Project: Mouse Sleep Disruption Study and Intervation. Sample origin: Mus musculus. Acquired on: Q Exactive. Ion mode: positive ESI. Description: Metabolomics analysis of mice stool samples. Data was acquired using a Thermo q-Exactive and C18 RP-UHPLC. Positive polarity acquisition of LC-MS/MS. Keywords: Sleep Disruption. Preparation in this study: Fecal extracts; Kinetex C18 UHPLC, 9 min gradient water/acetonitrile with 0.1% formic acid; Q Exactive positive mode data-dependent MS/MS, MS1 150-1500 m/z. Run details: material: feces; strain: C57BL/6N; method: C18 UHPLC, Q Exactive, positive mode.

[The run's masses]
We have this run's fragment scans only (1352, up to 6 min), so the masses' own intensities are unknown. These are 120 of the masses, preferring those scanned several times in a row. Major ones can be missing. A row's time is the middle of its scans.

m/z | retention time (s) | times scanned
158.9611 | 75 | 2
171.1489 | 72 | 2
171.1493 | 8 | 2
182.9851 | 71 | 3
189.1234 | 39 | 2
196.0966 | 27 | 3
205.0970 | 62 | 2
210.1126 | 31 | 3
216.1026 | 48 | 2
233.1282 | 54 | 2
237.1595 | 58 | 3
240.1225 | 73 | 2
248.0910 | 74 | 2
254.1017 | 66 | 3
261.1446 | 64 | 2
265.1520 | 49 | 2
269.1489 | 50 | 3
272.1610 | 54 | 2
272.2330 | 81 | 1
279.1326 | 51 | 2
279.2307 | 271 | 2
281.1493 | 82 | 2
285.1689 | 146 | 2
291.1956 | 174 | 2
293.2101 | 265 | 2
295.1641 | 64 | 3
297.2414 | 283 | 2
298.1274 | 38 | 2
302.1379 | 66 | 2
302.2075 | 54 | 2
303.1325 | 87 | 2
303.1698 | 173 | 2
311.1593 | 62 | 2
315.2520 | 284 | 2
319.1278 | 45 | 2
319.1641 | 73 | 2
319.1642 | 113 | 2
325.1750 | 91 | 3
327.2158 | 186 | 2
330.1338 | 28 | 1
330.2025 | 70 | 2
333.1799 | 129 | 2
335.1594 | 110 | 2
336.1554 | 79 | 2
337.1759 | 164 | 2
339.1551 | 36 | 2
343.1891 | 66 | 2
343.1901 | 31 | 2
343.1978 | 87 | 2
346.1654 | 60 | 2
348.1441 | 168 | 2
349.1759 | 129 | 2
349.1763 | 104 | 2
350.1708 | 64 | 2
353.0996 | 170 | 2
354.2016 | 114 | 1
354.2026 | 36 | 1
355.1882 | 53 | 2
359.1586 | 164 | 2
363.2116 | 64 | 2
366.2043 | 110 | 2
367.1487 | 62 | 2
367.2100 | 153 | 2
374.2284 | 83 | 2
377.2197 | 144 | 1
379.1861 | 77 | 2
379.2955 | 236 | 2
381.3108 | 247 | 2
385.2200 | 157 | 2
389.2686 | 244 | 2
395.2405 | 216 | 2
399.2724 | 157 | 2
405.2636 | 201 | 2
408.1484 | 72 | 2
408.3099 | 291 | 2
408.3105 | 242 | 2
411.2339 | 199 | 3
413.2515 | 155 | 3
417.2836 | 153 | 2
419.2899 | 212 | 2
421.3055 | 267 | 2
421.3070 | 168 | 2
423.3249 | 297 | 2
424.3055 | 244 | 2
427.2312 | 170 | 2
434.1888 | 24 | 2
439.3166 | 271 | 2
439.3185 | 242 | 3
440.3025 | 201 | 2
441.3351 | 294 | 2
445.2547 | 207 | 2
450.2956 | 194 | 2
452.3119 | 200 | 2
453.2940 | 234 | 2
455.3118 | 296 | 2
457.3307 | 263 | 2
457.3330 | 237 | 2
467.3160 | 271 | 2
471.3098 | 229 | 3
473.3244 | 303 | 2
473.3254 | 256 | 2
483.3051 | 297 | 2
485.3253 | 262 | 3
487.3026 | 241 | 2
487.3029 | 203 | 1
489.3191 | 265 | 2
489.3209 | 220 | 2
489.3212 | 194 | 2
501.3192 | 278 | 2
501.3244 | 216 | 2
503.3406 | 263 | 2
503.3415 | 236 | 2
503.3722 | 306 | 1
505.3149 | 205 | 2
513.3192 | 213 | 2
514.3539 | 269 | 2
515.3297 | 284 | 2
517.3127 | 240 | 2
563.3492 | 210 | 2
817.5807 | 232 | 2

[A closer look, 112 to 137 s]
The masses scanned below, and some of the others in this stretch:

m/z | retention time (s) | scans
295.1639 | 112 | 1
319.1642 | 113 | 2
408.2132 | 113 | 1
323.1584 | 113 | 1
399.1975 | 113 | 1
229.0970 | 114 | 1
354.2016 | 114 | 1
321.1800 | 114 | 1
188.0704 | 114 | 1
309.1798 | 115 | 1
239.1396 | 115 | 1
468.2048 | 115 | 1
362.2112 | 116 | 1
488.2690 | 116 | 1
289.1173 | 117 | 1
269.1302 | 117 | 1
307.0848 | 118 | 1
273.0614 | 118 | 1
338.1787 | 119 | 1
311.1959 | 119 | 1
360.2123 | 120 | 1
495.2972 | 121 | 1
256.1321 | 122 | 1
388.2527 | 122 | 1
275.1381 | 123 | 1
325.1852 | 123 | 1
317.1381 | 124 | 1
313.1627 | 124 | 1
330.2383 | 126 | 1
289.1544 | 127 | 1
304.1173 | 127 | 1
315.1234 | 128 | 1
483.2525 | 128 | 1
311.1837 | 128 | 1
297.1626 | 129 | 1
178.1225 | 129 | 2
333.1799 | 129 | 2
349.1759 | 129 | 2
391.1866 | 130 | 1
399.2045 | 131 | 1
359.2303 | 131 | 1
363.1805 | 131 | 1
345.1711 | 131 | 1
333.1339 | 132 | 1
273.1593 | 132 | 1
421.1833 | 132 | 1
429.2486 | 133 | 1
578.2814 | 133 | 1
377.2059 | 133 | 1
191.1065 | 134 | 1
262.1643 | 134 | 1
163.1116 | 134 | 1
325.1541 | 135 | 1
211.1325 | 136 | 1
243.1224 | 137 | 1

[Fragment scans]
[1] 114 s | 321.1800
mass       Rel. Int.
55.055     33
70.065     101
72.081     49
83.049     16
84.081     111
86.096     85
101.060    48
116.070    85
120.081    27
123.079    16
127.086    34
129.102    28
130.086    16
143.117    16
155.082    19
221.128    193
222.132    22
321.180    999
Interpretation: Best ion formula, uncertain: C17H25N2O4+. Another ion of the same compound would help confirm this.
Peak assignments:
321.180: C17H25N2O4+ (precursor)
221.128: C12H17N2O2+
155.082: C7H11N2O2+
143.117: C7H15N2O+
129.102: C6H13N2O+
127.086: C6H11N2O+
123.079: C8H11O+
116.070: C5H10NO2+
101.060: C5H9O2+
86.096: C5H12N+
84.081: C5H10N+
83.049: C5H7O+
72.081: C4H10N+
70.065: C4H8N+
55.055: C4H7+

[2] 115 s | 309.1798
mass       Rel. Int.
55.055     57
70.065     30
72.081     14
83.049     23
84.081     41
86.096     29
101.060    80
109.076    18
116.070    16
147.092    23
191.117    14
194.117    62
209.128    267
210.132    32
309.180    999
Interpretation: Best ion formula, uncertain: C16H25N2O4+.
Peak assignments:
309.180: C16H25N2O4+ (precursor)
209.128: C11H17N2O2+
194.117: C11H16NO2+
191.117: C11H15N2O+
147.092: C9H11N2+
116.070: C5H10NO2+
109.076: C6H9N2+
101.060: C5H9O2+
86.096: C5H12N+
84.081: C5H10N+
83.049: C5H7O+
72.081: C4H10N+
70.065: C4H8N+
55.055: C4H7+

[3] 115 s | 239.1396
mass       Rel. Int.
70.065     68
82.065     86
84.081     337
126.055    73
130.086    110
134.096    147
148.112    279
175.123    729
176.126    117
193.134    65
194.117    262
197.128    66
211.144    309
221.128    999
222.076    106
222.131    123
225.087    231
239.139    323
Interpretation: C12H19N2O3+; most likely C12H18N2O3 as [M+H]+. No structure assigned. Likely class: Carboxylic acids and derivatives.
Peak assignments:
239.139: C12H19N2O3+ (precursor)
221.128: C12H17N2O2+
211.144: C11H19N2O2+
197.128: C10H17N2O2+
194.117: C11H16NO2+
193.134: C11H17N2O+
175.123: C11H15N2+
148.112: C10H14N+
134.096: C9H12N+
126.055: C6H8NO2+
84.081: C5H10N+
82.065: C5H8N+
70.065: C4H8N+

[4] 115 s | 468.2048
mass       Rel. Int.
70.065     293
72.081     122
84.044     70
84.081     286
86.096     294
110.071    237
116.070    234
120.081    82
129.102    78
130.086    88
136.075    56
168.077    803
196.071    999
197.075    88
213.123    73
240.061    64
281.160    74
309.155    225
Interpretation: C20H30N5O8+; most likely C20H29N5O8 as [M+H]+. No structure assigned.
Peak assignments:
240.061: C9H10N3O5+
213.123: C10H17N2O3+
196.071: C8H10N3O3+
168.077: C7H10N3O2+
136.075: C8H10NO+
129.102: C6H13N2O+
116.070: C5H10NO2+
110.071: C5H8N3+
86.096: C5H12N+
84.081: C5H10N+
84.044: C4H6NO+
72.081: C4H10N+
70.065: C4H8N+

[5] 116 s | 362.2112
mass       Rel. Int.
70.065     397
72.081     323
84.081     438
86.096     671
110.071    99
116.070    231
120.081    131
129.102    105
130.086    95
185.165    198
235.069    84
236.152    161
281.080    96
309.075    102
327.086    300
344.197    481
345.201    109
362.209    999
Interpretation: C16H32N3O4S+; most likely C16H31N3O4S as [M+H]+. No structure assigned. A better scan would help confirm this.
Peak assignments:
362.209: C16H32N3O4S+ (precursor)
236.152: C13H20N2O2+•
185.165: C10H21N2O+
129.102: C6H13N2O+
116.070: C5H10NO2+
110.071: C5H8N3+
86.096: C5H12N+
84.081: C5H10N+
72.081: C4H10N+
70.065: C4H8N+

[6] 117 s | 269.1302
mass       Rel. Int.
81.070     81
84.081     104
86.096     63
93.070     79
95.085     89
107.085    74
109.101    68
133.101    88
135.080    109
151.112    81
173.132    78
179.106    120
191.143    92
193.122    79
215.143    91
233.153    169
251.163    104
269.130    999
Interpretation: Precursor loses HCl to 233.153. Small ions: 173.132 C13H17+, 133.101 C10H13+, 109.101 C8H13+, 107.085 C8H11+, 95.085 C7H11+, 93.070 C7H9+, 86.096 C5H12N+, 84.081 C5H10N+, 81.070 C6H9+.

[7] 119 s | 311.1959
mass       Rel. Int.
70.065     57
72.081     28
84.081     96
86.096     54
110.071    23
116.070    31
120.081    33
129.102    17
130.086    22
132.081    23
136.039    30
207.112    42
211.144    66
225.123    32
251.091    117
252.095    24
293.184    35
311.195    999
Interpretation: Best ion formula, uncertain: C16H27N2O4+. This spectrum alone may not be enough to confirm it.
Peak assignments:
311.195: C16H27N2O4+ (precursor)
293.184: C16H25N2O3+
225.123: C11H17N2O3+
211.144: C11H19N2O2+
207.112: C11H15N2O2+
136.039: C7H6NO2+
132.081: C9H10N+
129.102: C6H13N2O+
116.070: C5H10NO2+
86.096: C5H12N+
84.081: C5H10N+
72.081: C4H10N+
70.065: C4H8N+

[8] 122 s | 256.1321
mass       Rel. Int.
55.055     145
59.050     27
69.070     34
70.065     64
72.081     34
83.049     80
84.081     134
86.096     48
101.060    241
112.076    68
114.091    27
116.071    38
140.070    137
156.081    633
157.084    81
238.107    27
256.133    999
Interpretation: C16H18NO2+; most likely C16H18NO2 as [M]+. No structure assigned. Likely class: Pyridines and derivatives.
Structure candidates for C16H18NO2 [M]+, most likely first:
O=C(O)CCCC[n+]1ccc(-c2ccccc2)cc1 (in silico) (18%)
O=C(O)CCCC[n+]1cccc(-c2ccccc2)c1 (in silico) (3%)
not listed (79%)
Peak assignments:
256.133: C16H18NO2+ (precursor)
156.081: C11H10N+
140.070: C7H10NO2+
116.071: C5H10NO2+
114.091: C6H12NO+
112.076: C6H10NO+
101.060: C5H9O2+
86.096: C5H12N+
84.081: C5H10N+
83.049: C5H7O+
72.081: C4H10N+
70.065: C4H8N+
69.070: C5H9+
59.050: C3H7O+
55.055: C4H7+

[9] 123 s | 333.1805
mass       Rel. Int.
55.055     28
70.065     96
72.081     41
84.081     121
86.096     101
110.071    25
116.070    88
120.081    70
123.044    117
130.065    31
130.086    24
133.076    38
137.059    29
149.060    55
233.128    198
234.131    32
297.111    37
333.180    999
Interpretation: Small ions: 133.076 C8H9N2+, 130.065 C9H8N+, 116.070 C5H10NO2+, 86.096 C5H12N+, 84.081 C5H10N+, 72.081 C4H10N+, 70.065 C4H8N+, 55.055 C4H7+. Candidate ion formulas, none certain: C18H25N2O4+, score 0.32.

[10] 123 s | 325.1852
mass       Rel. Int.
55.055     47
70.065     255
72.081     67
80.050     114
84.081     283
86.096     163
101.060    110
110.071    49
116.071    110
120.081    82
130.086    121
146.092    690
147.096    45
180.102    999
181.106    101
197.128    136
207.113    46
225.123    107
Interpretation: Small ions: 116.071 C5H10NO2+, 86.096 C5H12N+, 84.081 C5H10N+, 80.050 C5H6N+, 72.081 C4H10N+, 70.065 C4H8N+.

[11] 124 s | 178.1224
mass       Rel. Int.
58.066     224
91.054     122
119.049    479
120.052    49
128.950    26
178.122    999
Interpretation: The ion is C11H16NO+. Likely class: Benzene and substituted derivatives.
Structure candidates for C11H16NO [M]+, most likely first:
(3-formylphenyl)methyl-trimethylazanium, C[N+](C)(C)Cc1cccc(C=O)c1 (34%)
(2-formylphenyl)methyl-trimethylazanium, C[N+](C)(C)Cc1ccccc1C=O (27%)
trimethyl(phenacyl)azanium, C[N+](C)(C)CC(=O)c1ccccc1 (16%)
(4-formylphenyl)methyl-trimethylazanium, C[N+](C)(C)Cc1ccc(C=O)cc1 (4%)
not listed (19%)
Peak assignments:
178.122: C11H16NO+ (precursor)
119.049: C8H7O+
91.054: C7H7+
58.066: C3H8N+

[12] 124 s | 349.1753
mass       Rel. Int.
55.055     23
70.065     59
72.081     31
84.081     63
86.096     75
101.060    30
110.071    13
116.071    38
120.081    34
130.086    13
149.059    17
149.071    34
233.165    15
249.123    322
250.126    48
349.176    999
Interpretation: Best ion formula, uncertain: C18H25N2O5+. Another ion of the same compound would help confirm this.
Peak assignments:
349.176: C18H25N2O5+ (precursor)
249.123: C13H17N2O3+
233.165: C14H21N2O+
149.071: C8H9N2O+
149.059: C9H9O2+
116.071: C5H10NO2+
101.060: C5H9O2+
86.096: C5H12N+
84.081: C5H10N+
72.081: C4H10N+
70.065: C4H8N+
55.055: C4H7+

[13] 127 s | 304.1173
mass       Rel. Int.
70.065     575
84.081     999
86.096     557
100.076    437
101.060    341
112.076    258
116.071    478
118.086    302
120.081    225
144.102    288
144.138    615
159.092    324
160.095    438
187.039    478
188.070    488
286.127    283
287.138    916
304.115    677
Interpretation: Small ions: 118.086 C5H12NO2+, 116.071 C5H10NO2+, 86.096 C5H12N+, 84.081 C5H10N+, 70.065 C4H8N+.

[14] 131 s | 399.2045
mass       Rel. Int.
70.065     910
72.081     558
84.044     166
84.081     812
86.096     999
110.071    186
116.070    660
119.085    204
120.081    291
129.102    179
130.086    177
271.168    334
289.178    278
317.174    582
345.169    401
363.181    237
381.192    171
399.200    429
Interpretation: Small ions: 119.085 C9H11+, 116.070 C5H10NO2+, 86.096 C5H12N+, 84.081 C5H10N+, 84.044 C4H6NO+, 72.081 C4H10N+, 70.065 C4H8N+. Candidate ion formulas, none certain: C21H27N4O4+, score 0.10.

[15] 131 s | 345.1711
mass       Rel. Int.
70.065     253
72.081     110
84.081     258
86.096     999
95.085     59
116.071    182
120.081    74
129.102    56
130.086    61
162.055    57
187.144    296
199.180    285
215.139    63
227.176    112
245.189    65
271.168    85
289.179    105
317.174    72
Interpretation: Small ions: 116.071 C5H10NO2+, 95.085 C7H11+, 86.096 C5H12N+, 84.081 C5H10N+, 72.081 C4H10N+, 70.065 C4H8N+.

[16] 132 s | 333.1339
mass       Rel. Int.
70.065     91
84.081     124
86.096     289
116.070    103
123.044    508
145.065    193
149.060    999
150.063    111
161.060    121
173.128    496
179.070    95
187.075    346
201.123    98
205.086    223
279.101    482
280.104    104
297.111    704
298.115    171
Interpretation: Precursor loses 3 H2O to 279.101, C6H10O4 to 187.075. Small ions: 116.070 C5H10NO2+, 86.096 C5H12N+, 84.081 C5H10N+, 70.065 C4H8N+.

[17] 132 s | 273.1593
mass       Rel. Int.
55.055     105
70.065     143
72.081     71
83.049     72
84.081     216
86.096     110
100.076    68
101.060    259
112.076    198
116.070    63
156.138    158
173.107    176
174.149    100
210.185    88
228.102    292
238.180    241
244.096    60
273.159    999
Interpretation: Precursor loses C2H7N to 228.102. Small ions: 116.070 C5H10NO2+, 86.096 C5H12N+, 84.081 C5H10N+, 72.081 C4H10N+, 70.065 C4H8N+, 55.055 C4H7+.

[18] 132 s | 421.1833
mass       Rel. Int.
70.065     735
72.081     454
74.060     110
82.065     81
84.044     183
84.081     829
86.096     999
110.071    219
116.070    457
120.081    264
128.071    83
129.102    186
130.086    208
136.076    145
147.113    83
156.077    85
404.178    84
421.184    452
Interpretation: Small ions: 116.070 C5H10NO2+, 86.096 C5H12N+, 84.081 C5H10N+, 84.044 C4H6NO+, 82.065 C5H8N+, 74.060 C3H8NO+, 72.081 C4H10N+, 70.065 C4H8N+. Candidate ion formulas, none certain: C17H29N2O10+, score 0.23.

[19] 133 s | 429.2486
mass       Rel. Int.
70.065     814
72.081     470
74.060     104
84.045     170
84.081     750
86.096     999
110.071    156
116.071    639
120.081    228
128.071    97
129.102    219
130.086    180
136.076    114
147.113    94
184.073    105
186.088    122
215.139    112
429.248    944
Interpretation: Small ions: 116.071 C5H10NO2+, 86.096 C5H12N+, 84.081 C5H10N+, 84.045 C4H6NO+, 74.060 C3H8NO+, 72.081 C4H10N+, 70.065 C4H8N+. Candidate ion formulas, none certain: C23H33N4O4+, score 0.15.

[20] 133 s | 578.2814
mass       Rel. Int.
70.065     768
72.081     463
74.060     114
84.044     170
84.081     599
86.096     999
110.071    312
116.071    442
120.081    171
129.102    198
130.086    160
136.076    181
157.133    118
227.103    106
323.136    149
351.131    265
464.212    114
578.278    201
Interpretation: C25H41N5NaO9+; most likely C25H41N5O9 as [M+Na]+. No structure assigned. A better scan would help confirm this.
Peak assignments:
578.278: C25H41N5NaO9+ (precursor)
351.131: C15H19N4O6+
157.133: C8H17N2O+
136.076: C8H10NO+
129.102: C6H13N2O+
116.071: C5H10NO2+
110.071: C5H8N3+
86.096: C5H12N+
84.081: C5H10N+
84.044: C4H6NO+
74.060: C3H8NO+
72.081: C4H10N+
70.065: C4H8N+

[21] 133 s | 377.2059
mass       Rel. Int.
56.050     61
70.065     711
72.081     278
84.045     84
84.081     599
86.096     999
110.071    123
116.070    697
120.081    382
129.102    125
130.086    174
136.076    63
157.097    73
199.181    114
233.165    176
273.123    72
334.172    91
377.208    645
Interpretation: Best ion formula, uncertain: C20H29N2O5+. Another ion of the same compound would help confirm this.
Peak assignments:
377.208: C20H29N2O5+ (precursor)
273.123: C15H17N2O3+
233.165: C14H21N2O+
199.181: C11H23N2O+
157.097: C7H13N2O2+
136.076: C8H10NO+
129.102: C6H13N2O+
116.070: C5H10NO2+
86.096: C5H12N+
84.081: C5H10N+
84.045: C4H6NO+
72.081: C4H10N+
70.065: C4H8N+
56.050: C3H6N+

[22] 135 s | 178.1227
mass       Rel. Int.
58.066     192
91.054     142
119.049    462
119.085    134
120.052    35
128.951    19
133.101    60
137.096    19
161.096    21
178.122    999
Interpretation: The ion is C11H16NO+.
Structure candidates for C11H16NO [M]+, most likely first:
(3-formylphenyl)methyl-trimethylazanium, C[N+](C)(C)Cc1cccc(C=O)c1 (8%)
(2-formylphenyl)methyl-trimethylazanium, C[N+](C)(C)Cc1ccccc1C=O (5%)
not listed (87%)
Peak assignments:
178.122: C11H16NO+ (precursor)
161.096: C11H13O+
137.096: C9H13O+
133.101: C10H13+
119.085: C9H11+
119.049: C8H7O+
91.054: C7H7+
58.066: C3H8N+

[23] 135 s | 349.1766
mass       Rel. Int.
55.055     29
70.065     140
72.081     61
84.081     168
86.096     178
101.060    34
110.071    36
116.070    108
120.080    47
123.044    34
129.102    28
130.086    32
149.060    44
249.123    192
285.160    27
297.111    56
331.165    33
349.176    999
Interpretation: The ion is C18H25N2O5+. Likely class: Carboxylic acids and derivatives.
Peak assignments:
349.176: C18H25N2O5+ (precursor)
331.165: C18H23N2O4+
285.160: C17H21N2O2+
249.123: C13H17N2O3+
149.060: C9H9O2+
129.102: C6H13N2O+
123.044: C7H7O2+
116.070: C5H10NO2+
101.060: C5H9O2+
86.096: C5H12N+
84.081: C5H10N+
72.081: C4H10N+
70.065: C4H8N+
55.055: C4H7+

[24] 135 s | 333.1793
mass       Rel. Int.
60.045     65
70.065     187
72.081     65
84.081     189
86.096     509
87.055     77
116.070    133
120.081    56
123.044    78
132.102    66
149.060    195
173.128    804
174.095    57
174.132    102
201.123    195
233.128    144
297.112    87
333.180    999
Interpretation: Small ions: 116.070 C5H10NO2+, 87.055 C3H7N2O+, 86.096 C5H12N+, 84.081 C5H10N+, 72.081 C4H10N+, 70.065 C4H8N+, 60.045 C2H6NO+. Candidate ion formulas, none certain: C18H25N2O4+, score 0.18.

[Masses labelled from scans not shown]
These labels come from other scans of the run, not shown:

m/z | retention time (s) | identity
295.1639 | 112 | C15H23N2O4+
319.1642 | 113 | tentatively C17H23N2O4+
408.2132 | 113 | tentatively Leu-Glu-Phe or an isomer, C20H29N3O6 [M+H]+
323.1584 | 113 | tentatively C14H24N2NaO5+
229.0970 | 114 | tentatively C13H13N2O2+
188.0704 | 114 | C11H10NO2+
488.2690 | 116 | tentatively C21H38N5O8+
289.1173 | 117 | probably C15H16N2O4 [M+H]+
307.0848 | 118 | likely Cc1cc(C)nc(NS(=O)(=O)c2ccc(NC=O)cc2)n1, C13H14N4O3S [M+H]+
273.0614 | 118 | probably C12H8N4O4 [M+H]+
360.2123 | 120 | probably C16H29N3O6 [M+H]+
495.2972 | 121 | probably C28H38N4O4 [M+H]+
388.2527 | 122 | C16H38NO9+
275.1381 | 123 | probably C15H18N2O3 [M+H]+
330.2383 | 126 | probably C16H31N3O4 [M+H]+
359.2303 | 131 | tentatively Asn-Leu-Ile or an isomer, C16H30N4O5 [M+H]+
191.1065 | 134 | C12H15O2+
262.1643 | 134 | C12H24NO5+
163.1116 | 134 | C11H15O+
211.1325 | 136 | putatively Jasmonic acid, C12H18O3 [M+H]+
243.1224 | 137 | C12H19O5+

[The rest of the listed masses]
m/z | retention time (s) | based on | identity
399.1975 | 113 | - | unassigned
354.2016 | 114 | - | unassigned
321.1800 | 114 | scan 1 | tentatively C17H25N2O4+
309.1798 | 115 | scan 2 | tentatively C16H25N2O4+
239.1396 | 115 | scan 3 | probably C12H18N2O3 [M+H]+
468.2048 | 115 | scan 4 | probably C20H29N5O8 [M+H]+
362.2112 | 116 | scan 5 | probably C16H31N3O4S [M+H]+
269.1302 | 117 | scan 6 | unassigned
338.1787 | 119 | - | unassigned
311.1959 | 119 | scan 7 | tentatively C16H27N2O4+
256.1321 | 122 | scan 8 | probably C16H18NO2 [M]+
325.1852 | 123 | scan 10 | unassigned
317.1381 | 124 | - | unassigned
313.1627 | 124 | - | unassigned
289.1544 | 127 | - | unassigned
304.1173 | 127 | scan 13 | unassigned
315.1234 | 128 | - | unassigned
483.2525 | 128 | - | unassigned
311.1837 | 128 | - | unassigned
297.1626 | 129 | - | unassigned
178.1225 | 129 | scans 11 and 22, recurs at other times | C11H16NO+ (perhaps background, or a peak's tail)
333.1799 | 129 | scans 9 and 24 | unassigned
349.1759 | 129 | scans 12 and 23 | tentatively C18H25N2O5+
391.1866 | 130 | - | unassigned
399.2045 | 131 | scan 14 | unassigned
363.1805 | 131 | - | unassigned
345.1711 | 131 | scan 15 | unassigned
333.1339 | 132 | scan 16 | unassigned
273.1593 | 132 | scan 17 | unassigned
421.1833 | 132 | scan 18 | unassigned
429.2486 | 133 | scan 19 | unassigned
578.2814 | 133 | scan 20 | probably C25H41N5O9 [M+Na]+
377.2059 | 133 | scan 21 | tentatively C20H29N2O5+
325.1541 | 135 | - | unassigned